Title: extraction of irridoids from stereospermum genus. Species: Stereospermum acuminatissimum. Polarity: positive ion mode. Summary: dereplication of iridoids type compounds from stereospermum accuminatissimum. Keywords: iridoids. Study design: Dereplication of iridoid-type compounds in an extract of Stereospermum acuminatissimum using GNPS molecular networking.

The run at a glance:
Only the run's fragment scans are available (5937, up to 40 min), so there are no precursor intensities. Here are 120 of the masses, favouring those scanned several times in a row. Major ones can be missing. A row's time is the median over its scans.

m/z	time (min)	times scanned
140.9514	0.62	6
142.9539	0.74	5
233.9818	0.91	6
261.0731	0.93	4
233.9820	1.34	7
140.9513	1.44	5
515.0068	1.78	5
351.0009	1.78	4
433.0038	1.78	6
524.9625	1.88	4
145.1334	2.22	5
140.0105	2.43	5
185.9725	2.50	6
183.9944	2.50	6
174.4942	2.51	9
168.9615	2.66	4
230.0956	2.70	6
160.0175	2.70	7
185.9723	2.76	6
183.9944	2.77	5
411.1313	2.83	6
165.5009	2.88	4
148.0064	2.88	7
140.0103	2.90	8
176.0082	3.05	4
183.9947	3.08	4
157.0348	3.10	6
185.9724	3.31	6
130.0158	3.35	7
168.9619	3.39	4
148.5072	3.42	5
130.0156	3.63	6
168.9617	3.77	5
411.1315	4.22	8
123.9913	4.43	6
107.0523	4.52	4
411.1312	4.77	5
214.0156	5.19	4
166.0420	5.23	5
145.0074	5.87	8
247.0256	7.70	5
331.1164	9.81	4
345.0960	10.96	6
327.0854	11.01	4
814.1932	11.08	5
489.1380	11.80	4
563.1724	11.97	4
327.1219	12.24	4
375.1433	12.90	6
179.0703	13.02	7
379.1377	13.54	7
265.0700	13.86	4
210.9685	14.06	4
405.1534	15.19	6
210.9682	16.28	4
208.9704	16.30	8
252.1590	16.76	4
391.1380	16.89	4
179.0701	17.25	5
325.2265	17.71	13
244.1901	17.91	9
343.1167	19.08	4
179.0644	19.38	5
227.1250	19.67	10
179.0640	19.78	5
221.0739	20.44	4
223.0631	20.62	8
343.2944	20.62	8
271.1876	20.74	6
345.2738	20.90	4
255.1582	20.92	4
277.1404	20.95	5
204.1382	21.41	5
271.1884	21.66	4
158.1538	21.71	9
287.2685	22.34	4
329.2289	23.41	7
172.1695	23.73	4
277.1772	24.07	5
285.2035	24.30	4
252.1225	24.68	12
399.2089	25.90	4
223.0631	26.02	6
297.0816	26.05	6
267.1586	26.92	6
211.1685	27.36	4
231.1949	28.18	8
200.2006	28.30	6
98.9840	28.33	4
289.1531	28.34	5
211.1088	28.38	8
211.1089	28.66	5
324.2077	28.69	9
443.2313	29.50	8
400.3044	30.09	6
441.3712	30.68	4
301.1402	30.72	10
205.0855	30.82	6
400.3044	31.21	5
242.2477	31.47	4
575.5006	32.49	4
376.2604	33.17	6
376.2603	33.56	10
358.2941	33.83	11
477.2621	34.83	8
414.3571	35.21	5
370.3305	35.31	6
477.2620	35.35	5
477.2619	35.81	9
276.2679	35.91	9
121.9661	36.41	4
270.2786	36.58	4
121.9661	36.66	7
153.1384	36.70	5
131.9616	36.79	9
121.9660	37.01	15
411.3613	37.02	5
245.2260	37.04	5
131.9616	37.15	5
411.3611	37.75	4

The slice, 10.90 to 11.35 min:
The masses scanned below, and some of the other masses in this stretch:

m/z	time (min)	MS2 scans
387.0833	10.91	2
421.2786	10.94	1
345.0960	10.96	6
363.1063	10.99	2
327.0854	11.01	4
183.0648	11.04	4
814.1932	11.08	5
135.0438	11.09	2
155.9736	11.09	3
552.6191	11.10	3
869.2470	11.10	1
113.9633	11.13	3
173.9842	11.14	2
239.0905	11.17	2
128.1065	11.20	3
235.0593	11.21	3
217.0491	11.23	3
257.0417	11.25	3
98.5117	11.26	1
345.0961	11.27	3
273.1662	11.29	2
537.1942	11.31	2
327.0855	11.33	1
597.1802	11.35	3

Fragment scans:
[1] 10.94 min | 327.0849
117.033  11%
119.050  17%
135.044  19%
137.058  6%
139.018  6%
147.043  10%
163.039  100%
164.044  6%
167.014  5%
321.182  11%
Composition C18H15O6+; not identified further.
Peak assignments: 163.039 C9H7O3+; 147.043 C9H7O2+; 135.044 C8H7O2+; 119.050 C8H7O+; 117.033 C8H5O+

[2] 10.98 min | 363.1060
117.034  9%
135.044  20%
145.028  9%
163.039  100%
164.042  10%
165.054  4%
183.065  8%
C18H19O8+; most likely C18H18O8 as [M+H]+. No structure assigned.
Peak assignments: 183.065 C9H11O4+; 165.054 C9H9O3+; 163.039 C9H7O3+; 145.028 C9H5O2+; 135.044 C8H7O2+; 117.034 C8H5O+

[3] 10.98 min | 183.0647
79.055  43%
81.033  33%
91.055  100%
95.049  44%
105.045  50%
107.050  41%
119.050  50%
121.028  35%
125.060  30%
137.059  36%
C9H11O4+; most likely C9H10O4 as [M+H]+. No structure assigned.
Peak assignments: 137.059 C8H9O2+ (loss of CH2O2); 125.060 C7H9O2+ (loss of C2H2O2); 121.028 C7H5O2+ (loss of C2H6O2); 107.050 C7H7O+ (loss of C2H4O3); 95.049 C6H7O+ (loss of C3H4O3); 91.055 C7H7+ (loss of C2H4O4); 81.033 C5H5O+; 79.055 C6H7+

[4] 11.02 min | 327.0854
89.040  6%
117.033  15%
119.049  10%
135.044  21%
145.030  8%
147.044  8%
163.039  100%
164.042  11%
Composition C18H15O6+; not identified further.
Peak assignments: 163.039 C9H7O3+; 147.044 C9H7O2+; 135.044 C8H7O2+; 119.049 C8H7O+; 117.033 C8H5O+

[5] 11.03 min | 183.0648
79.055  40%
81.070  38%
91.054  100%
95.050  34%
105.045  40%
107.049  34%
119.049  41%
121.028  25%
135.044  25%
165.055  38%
Composition C9H11O4+; not identified further.
Peak assignments: 165.055 C9H9O3+ (loss of H2O); 135.044 C8H7O2+ (loss of CH4O2); 121.028 C7H5O2+ (loss of C2H6O2); 119.049 C8H7O+ (loss of CH2O2 + H2O); 107.049 C7H7O+ (loss of C2H4O3); 95.050 C6H7O+ (loss of C3H4O3); 91.054 C7H7+ (loss of C2H4O4); 81.070 C6H9+; 79.055 C6H7+

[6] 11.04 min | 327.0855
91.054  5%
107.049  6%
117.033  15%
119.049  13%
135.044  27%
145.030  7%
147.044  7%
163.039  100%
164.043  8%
Composition C18H15O6+; not identified further.
Peak assignments: 163.039 C9H7O3+; 147.044 C9H7O2+; 135.044 C8H7O2+; 119.049 C8H7O+; 117.033 C8H5O+; 107.049 C7H7O+; 91.054 C7H7+

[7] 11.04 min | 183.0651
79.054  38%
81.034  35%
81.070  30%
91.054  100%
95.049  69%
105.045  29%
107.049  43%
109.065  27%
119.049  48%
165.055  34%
C9H11O4+; most likely C9H10O4 as [M+H]+. No structure assigned.
Peak assignments: 165.055 C9H9O3+ (loss of H2O); 119.049 C8H7O+ (loss of CH2O2 + H2O); 109.065 C7H9O+ (loss of C2H2O3); 107.049 C7H7O+ (loss of C2H4O3); 95.049 C6H7O+ (loss of C3H4O3); 91.054 C7H7+ (loss of C2H4O4); 81.070 C6H9+; 81.034 C5H5O+; 79.054 C6H7+

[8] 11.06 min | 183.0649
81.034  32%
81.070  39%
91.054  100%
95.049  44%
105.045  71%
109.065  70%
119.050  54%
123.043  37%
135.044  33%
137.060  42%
C9H11O4+; most likely C9H10O4 as [M+H]+. No structure assigned.
Peak assignments: 137.060 C8H9O2+ (loss of CH2O2); 135.044 C8H7O2+ (loss of CH4O2); 123.043 C7H7O2+ (loss of C2H4O2); 109.065 C7H9O+ (loss of C2H2O3); 95.049 C6H7O+ (loss of C3H4O3); 91.054 C7H7+ (loss of C2H4O4); 81.070 C6H9+; 81.034 C5H5O+

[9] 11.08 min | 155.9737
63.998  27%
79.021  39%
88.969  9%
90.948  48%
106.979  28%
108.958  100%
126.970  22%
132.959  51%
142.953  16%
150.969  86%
Reads as inorganic or metal-containing ion.

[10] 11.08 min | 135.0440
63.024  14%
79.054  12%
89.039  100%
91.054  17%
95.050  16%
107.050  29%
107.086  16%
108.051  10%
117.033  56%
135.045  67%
C8H7O2+; most likely C8H6O2 as [M+H]+. No structure assigned.
Peak assignments: 135.045 C8H7O2+ precursor; 117.033 C8H5O+ (loss of H2O); 107.050 C7H7O+ (loss of CO); 91.054 C7H7+ (loss of CO2); 89.039 C7H5+ (loss of CH2O2); 79.054 C6H7+ (loss of C2O2)

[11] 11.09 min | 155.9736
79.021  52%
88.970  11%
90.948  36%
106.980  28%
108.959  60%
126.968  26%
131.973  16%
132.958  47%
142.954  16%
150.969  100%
Reads as inorganic or metal-containing ion.

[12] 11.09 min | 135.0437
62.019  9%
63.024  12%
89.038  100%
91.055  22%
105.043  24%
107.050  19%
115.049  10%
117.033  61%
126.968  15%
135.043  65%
Composition C8H7O2+; not identified further.
Peak assignments: 135.043 C8H7O2+ precursor; 117.033 C8H5O+ (loss of H2O); 107.050 C7H7O+ (loss of CO); 91.055 C7H7+ (loss of CO2); 89.038 C7H5+ (loss of CH2O2)

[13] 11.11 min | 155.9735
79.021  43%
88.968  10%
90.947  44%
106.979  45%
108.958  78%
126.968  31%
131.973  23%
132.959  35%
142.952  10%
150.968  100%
Reads as inorganic or metal-containing ion.

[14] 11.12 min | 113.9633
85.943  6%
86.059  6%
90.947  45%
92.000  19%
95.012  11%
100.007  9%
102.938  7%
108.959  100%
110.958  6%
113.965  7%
Reads as inorganic or metal-containing ion.

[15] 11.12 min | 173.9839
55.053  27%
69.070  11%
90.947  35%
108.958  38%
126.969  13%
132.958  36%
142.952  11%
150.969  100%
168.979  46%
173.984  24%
Reads as inorganic or metal-containing ion.

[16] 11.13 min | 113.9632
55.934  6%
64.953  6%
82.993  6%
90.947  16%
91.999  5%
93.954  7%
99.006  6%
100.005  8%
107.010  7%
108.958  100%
Reads as inorganic or metal-containing ion.

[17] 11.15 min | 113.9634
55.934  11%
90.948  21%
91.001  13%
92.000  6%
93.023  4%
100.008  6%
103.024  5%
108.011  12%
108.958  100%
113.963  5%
Reads as inorganic or metal-containing ion.

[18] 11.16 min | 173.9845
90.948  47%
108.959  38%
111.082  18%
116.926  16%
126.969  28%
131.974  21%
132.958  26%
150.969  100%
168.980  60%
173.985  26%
Reads as inorganic or metal-containing ion.

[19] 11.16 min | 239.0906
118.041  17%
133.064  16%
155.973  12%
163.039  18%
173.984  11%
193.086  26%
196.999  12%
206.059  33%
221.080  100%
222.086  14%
Composition C12H15O5+; not identified further.
Peak assignments: 221.080 C12H13O4+ (loss of H2O); 193.086 C11H13O3+ (loss of CH2O2); 163.039 C9H7O3+ (loss of C3H8O2); 133.064 C9H9O+; 118.041 C8H6O+•

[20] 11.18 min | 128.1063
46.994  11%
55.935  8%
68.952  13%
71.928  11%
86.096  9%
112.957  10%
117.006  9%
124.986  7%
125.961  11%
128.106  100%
Tentative composition C7H14NO+.

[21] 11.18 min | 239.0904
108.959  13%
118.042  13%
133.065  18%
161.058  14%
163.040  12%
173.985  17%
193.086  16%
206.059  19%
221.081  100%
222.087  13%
C12H15O5+; most likely C12H14O5 as [M+H]+. No structure assigned.
Chance of each structure for C12H14O5 [M+H]+: COc1cc2c(c(O)c1OC)C(=O)OC(C)C2 5%; COc1cc2c(c(OC)c1O)C(=O)OC(C)C2 (in silico) 5%; something else 90%
Peak assignments: 221.081 C12H13O4+ (loss of H2O); 193.086 C11H13O3+ (loss of CH2O2); 163.040 C9H7O3+ (loss of C3H8O2); 133.065 C9H9O+; 118.042 C8H6O+•

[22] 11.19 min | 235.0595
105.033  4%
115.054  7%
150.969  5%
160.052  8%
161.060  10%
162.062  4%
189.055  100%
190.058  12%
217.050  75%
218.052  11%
C12H11O5+; most likely C12H10O5 as [M+H]+. No structure assigned.
Chance of each structure for C12H10O5 [M+H]+: Cc1cc(=O)c2c(CC(=O)O)cc(O)cc2o1 12%; Anhydrobrazilic Acid, COc1ccc2c(=O)c(CC(=O)O)coc2c1 8%; 6-acetyl-5,7-dihydroxy-2-methylchromen-4-one, CC(=O)c1c(O)cc2oc(C)cc(=O)c2c1O 4%; something else 76%
Peak assignments: 217.050 C12H9O4+ (loss of H2O); 189.055 C11H9O3+ (loss of CH2O2); 161.060 C10H9O2+ (loss of C2H2O3); 115.054 C9H7+; 105.033 C7H5O+

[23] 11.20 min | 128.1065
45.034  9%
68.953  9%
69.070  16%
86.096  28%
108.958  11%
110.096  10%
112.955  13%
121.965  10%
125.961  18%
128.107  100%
Composition C7H14NO+; not identified further.

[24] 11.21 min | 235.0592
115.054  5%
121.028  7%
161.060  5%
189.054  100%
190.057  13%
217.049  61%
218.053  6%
C12H11O5+; most likely C12H10O5 as [M+H]+. No structure assigned.
Chance of each structure for C12H10O5 [M+H]+: Cc1cc(=O)c2c(CC(=O)O)cc(O)cc2o1 12%; Anhydrobrazilic Acid, COc1ccc2c(=O)c(CC(=O)O)coc2c1 8%; 6-acetyl-5,7-dihydroxy-2-methylchromen-4-one, CC(=O)c1c(O)cc2oc(C)cc(=O)c2c1O 4%; something else 76%
Peak assignments: 217.049 C12H9O4+ (loss of H2O); 189.054 C11H9O3+ (loss of CH2O2); 161.060 C10H9O2+ (loss of C2H2O3); 121.028 C7H5O2+; 115.054 C9H7+

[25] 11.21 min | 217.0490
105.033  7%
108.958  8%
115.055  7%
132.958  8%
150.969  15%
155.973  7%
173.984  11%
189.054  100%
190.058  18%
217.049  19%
Elutes with scan 22, and together they fit one molecule, C12H10O5, as [M+H]+ there and [M+H-H2O]+ here. The ion is then C12H9O4+.
Peak assignments: 217.049 C12H9O4+ precursor; 189.054 C11H9O3+ (loss of CO); 105.033 C7H5O+

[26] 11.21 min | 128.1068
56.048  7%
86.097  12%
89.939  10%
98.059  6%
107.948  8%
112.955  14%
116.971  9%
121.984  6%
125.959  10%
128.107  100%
C7H14NO+; most likely C7H13NO as [M+H]+. No structure assigned.

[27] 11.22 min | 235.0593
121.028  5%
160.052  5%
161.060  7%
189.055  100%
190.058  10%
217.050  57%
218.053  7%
C12H11O5+; most likely C12H10O5 as [M+H]+. No structure assigned.
Chance of each structure for C12H10O5 [M+H]+: Cc1cc(=O)c2c(CC(=O)O)cc(O)cc2o1 12%; Anhydrobrazilic Acid, COc1ccc2c(=O)c(CC(=O)O)coc2c1 8%; 6-acetyl-5,7-dihydroxy-2-methylchromen-4-one, CC(=O)c1c(O)cc2oc(C)cc(=O)c2c1O 4%; something else 76%
Peak assignments: 217.050 C12H9O4+ (loss of H2O); 189.055 C11H9O3+ (loss of CH2O2); 161.060 C10H9O2+ (loss of C2H2O3); 121.028 C7H5O2+

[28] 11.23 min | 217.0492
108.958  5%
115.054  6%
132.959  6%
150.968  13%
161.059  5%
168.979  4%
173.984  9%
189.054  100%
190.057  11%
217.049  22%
Appears at about the same time as scan 22, and together they fit one molecule, C12H10O5, as [M+H]+ there and [M+H-H2O]+ here. The ion is then C12H9O4+.
Peak assignments: 217.049 C12H9O4+ precursor; 189.054 C11H9O3+ (loss of CO); 161.059 C10H9O2+ (loss of C2O2); 115.054 C9H7+

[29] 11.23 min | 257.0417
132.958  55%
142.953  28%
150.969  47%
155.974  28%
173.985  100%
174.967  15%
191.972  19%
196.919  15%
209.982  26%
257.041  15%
Appears at about the same time as scan 22, and the two masses fit one molecule, C12H10O5, as [M+H]+ there and [M+Na]+ here. The ion is then C12H10NaO5+.

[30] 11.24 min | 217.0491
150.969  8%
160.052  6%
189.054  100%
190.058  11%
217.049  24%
Comes out with scan 22, and the two masses fit one molecule, C12H10O5, as [M+H]+ there and [M+H-H2O]+ here. The ion is then C12H9O4+.
Peak assignments: 217.049 C12H9O4+ precursor; 189.054 C11H9O3+ (loss of CO)

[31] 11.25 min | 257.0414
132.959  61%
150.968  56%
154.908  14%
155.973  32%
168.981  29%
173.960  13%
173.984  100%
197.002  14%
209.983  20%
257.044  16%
Appears at about the same time as scan 22, and together they fit one molecule, C12H10O5, as [M+H]+ there and [M+Na]+ here. The ion is then C12H10NaO5+.

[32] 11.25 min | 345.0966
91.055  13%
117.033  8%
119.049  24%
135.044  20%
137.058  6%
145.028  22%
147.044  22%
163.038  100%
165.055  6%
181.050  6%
Composition C18H17O7+; not identified further.
Peak assignments: 181.050 C9H9O4+; 165.055 C9H9O3+; 163.038 C9H7O3+; 147.044 C9H7O2+; 145.028 C9H5O2+; 135.044 C8H7O2+; 119.049 C8H7O+; 117.033 C8H5O+; 91.055 C7H7+

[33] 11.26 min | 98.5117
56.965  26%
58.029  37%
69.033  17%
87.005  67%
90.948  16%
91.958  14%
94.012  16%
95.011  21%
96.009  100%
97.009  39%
Formula: undetermined. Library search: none.

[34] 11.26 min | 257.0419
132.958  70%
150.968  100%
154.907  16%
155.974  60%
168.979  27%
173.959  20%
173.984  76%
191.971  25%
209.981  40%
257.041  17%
Appears at about the same time as scan 22, and together they fit one molecule, C12H10O5, as [M+H]+ there and [M+Na]+ here. The ion is then C12H10NaO5+.

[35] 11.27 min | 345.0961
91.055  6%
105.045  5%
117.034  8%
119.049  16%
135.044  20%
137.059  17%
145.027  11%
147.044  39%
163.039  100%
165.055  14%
Composition C18H17O7+; not identified further.
Peak assignments: 165.055 C9H9O3+; 163.039 C9H7O3+; 147.044 C9H7O2+; 137.059 C8H9O2+; 135.044 C8H7O2+; 119.049 C8H7O+; 117.034 C8H5O+; 91.055 C7H7+

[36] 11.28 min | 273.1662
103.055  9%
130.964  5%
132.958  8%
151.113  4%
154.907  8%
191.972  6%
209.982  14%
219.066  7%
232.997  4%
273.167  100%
By mass alone: 103.055 C8H7+. Formula: undetermined. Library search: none.

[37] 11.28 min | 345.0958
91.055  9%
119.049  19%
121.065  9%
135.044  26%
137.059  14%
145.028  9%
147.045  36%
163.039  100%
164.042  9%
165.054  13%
Composition C18H17O7+; not identified further.
Peak assignments: 165.054 C9H9O3+; 163.039 C9H7O3+; 147.045 C9H7O2+; 145.028 C9H5O2+; 137.059 C8H9O2+; 135.044 C8H7O2+; 121.065 C8H9O+; 119.049 C8H7O+; 91.055 C7H7+

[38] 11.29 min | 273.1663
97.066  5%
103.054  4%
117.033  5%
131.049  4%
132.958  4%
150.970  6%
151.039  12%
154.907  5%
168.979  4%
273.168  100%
By mass alone: 103.054 C8H7+. Formula: undetermined. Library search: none.

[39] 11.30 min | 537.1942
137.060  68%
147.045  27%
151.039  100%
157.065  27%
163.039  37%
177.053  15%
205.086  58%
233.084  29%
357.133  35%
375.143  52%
C26H33O12+; most likely C26H32O12 as [M+H]+. No structure assigned.
Peak assignments: 375.143 C20H23O7+; 357.133 C20H21O6+; 205.086 C12H13O3+; 163.039 C9H7O3+; 157.065 C11H9O+; 151.039 C8H7O3+; 147.045 C9H7O2+; 137.060 C8H9O2+

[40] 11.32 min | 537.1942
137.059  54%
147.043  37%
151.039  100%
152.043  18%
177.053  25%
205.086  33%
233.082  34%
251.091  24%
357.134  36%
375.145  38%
[M+H]+ of C26H32O12; a weak lead is 1-Hydroxypinoresinol 1-O-glucoside, COc1cc(C2OCC3(OC4OC(CO)C(O)C(O)C4O)C(c4ccc(O)c(OC)c4)OCC23)ccc1O or something close to it.
Chance of each structure for C26H32O12 [M+H]+: 1-Hydroxypinoresinol 1-O-glucoside, COc1cc(C2OCC3(OC4OC(CO)C(O)C(O)C4O)C(c4ccc(O)c(OC)c4)OCC23)ccc1O 42%; COc1cc(C2OCC(C(=O)c3ccc(OC4OC(CO)C(O)C(O)C4O)c(OC)c3)C2CO)ccc1O 8%; 8-Hydroxypinoresinol 4'-glucoside, COc1cc(C2OCC3C(c4ccc(OC5OC(CO)C(O)C(O)C5O)c(OC)c4)OCC23O)ccc1O 4%; something else 46%
Peak assignments: 375.145 C20H23O7+; 357.134 C20H21O6+; 251.091 C13H15O5+; 233.082 C13H13O4+; 205.086 C12H13O3+; 151.039 C8H7O3+; 147.043 C9H7O2+; 137.059 C8H9O2+

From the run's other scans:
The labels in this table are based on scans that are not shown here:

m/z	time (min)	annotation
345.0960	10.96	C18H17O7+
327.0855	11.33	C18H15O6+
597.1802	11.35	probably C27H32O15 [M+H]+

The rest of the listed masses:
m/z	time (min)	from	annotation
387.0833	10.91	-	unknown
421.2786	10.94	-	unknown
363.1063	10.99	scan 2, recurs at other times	probably C18H18O8 [M+H]+ (perhaps background, or a peak's tail)
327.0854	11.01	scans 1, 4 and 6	C18H15O6+
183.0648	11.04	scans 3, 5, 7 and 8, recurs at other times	probably C9H10O4 [M+H]+ (perhaps background, or a peak's tail)
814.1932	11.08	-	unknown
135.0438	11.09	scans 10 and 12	probably C8H6O2 [M+H]+
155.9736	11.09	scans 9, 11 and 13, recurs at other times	probably an inorganic or metal-containing ion (perhaps background, or a peak's tail)
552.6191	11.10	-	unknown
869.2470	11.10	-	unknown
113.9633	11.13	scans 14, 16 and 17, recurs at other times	probably an inorganic or metal-containing ion (perhaps background, or a peak's tail)
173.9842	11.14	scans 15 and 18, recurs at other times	probably an inorganic or metal-containing ion (perhaps background, or a peak's tail)
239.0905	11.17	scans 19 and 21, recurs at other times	probably C12H14O5 [M+H]+ (perhaps background, or a peak's tail)
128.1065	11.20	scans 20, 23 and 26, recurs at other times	probably C7H13NO [M+H]+ (perhaps background, or a peak's tail)
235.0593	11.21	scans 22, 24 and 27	probably C12H10O5 [M+H]+
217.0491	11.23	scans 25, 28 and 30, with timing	probably [M+H-H2O]+ of the molecule that gives 235.0593 (C12H10O5)
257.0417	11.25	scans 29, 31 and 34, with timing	probably [M+Na]+ of the molecule that gives 235.0593 (C12H10O5)
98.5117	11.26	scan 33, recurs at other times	unknown (perhaps background, or a peak's tail)
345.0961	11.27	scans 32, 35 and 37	C18H17O7+
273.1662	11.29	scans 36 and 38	unknown
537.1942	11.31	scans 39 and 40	tentatively 1-Hydroxypinoresinol 1-O-glucoside or an isomer, C26H32O12 [M+H]+

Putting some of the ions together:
- At 11.21 min, 3 masses probably come from one molecule, C12H10O5: 235.0593 [M+H]+, 257.0417 [M+Na]+ and 217.0491 [M+H-H2O]+.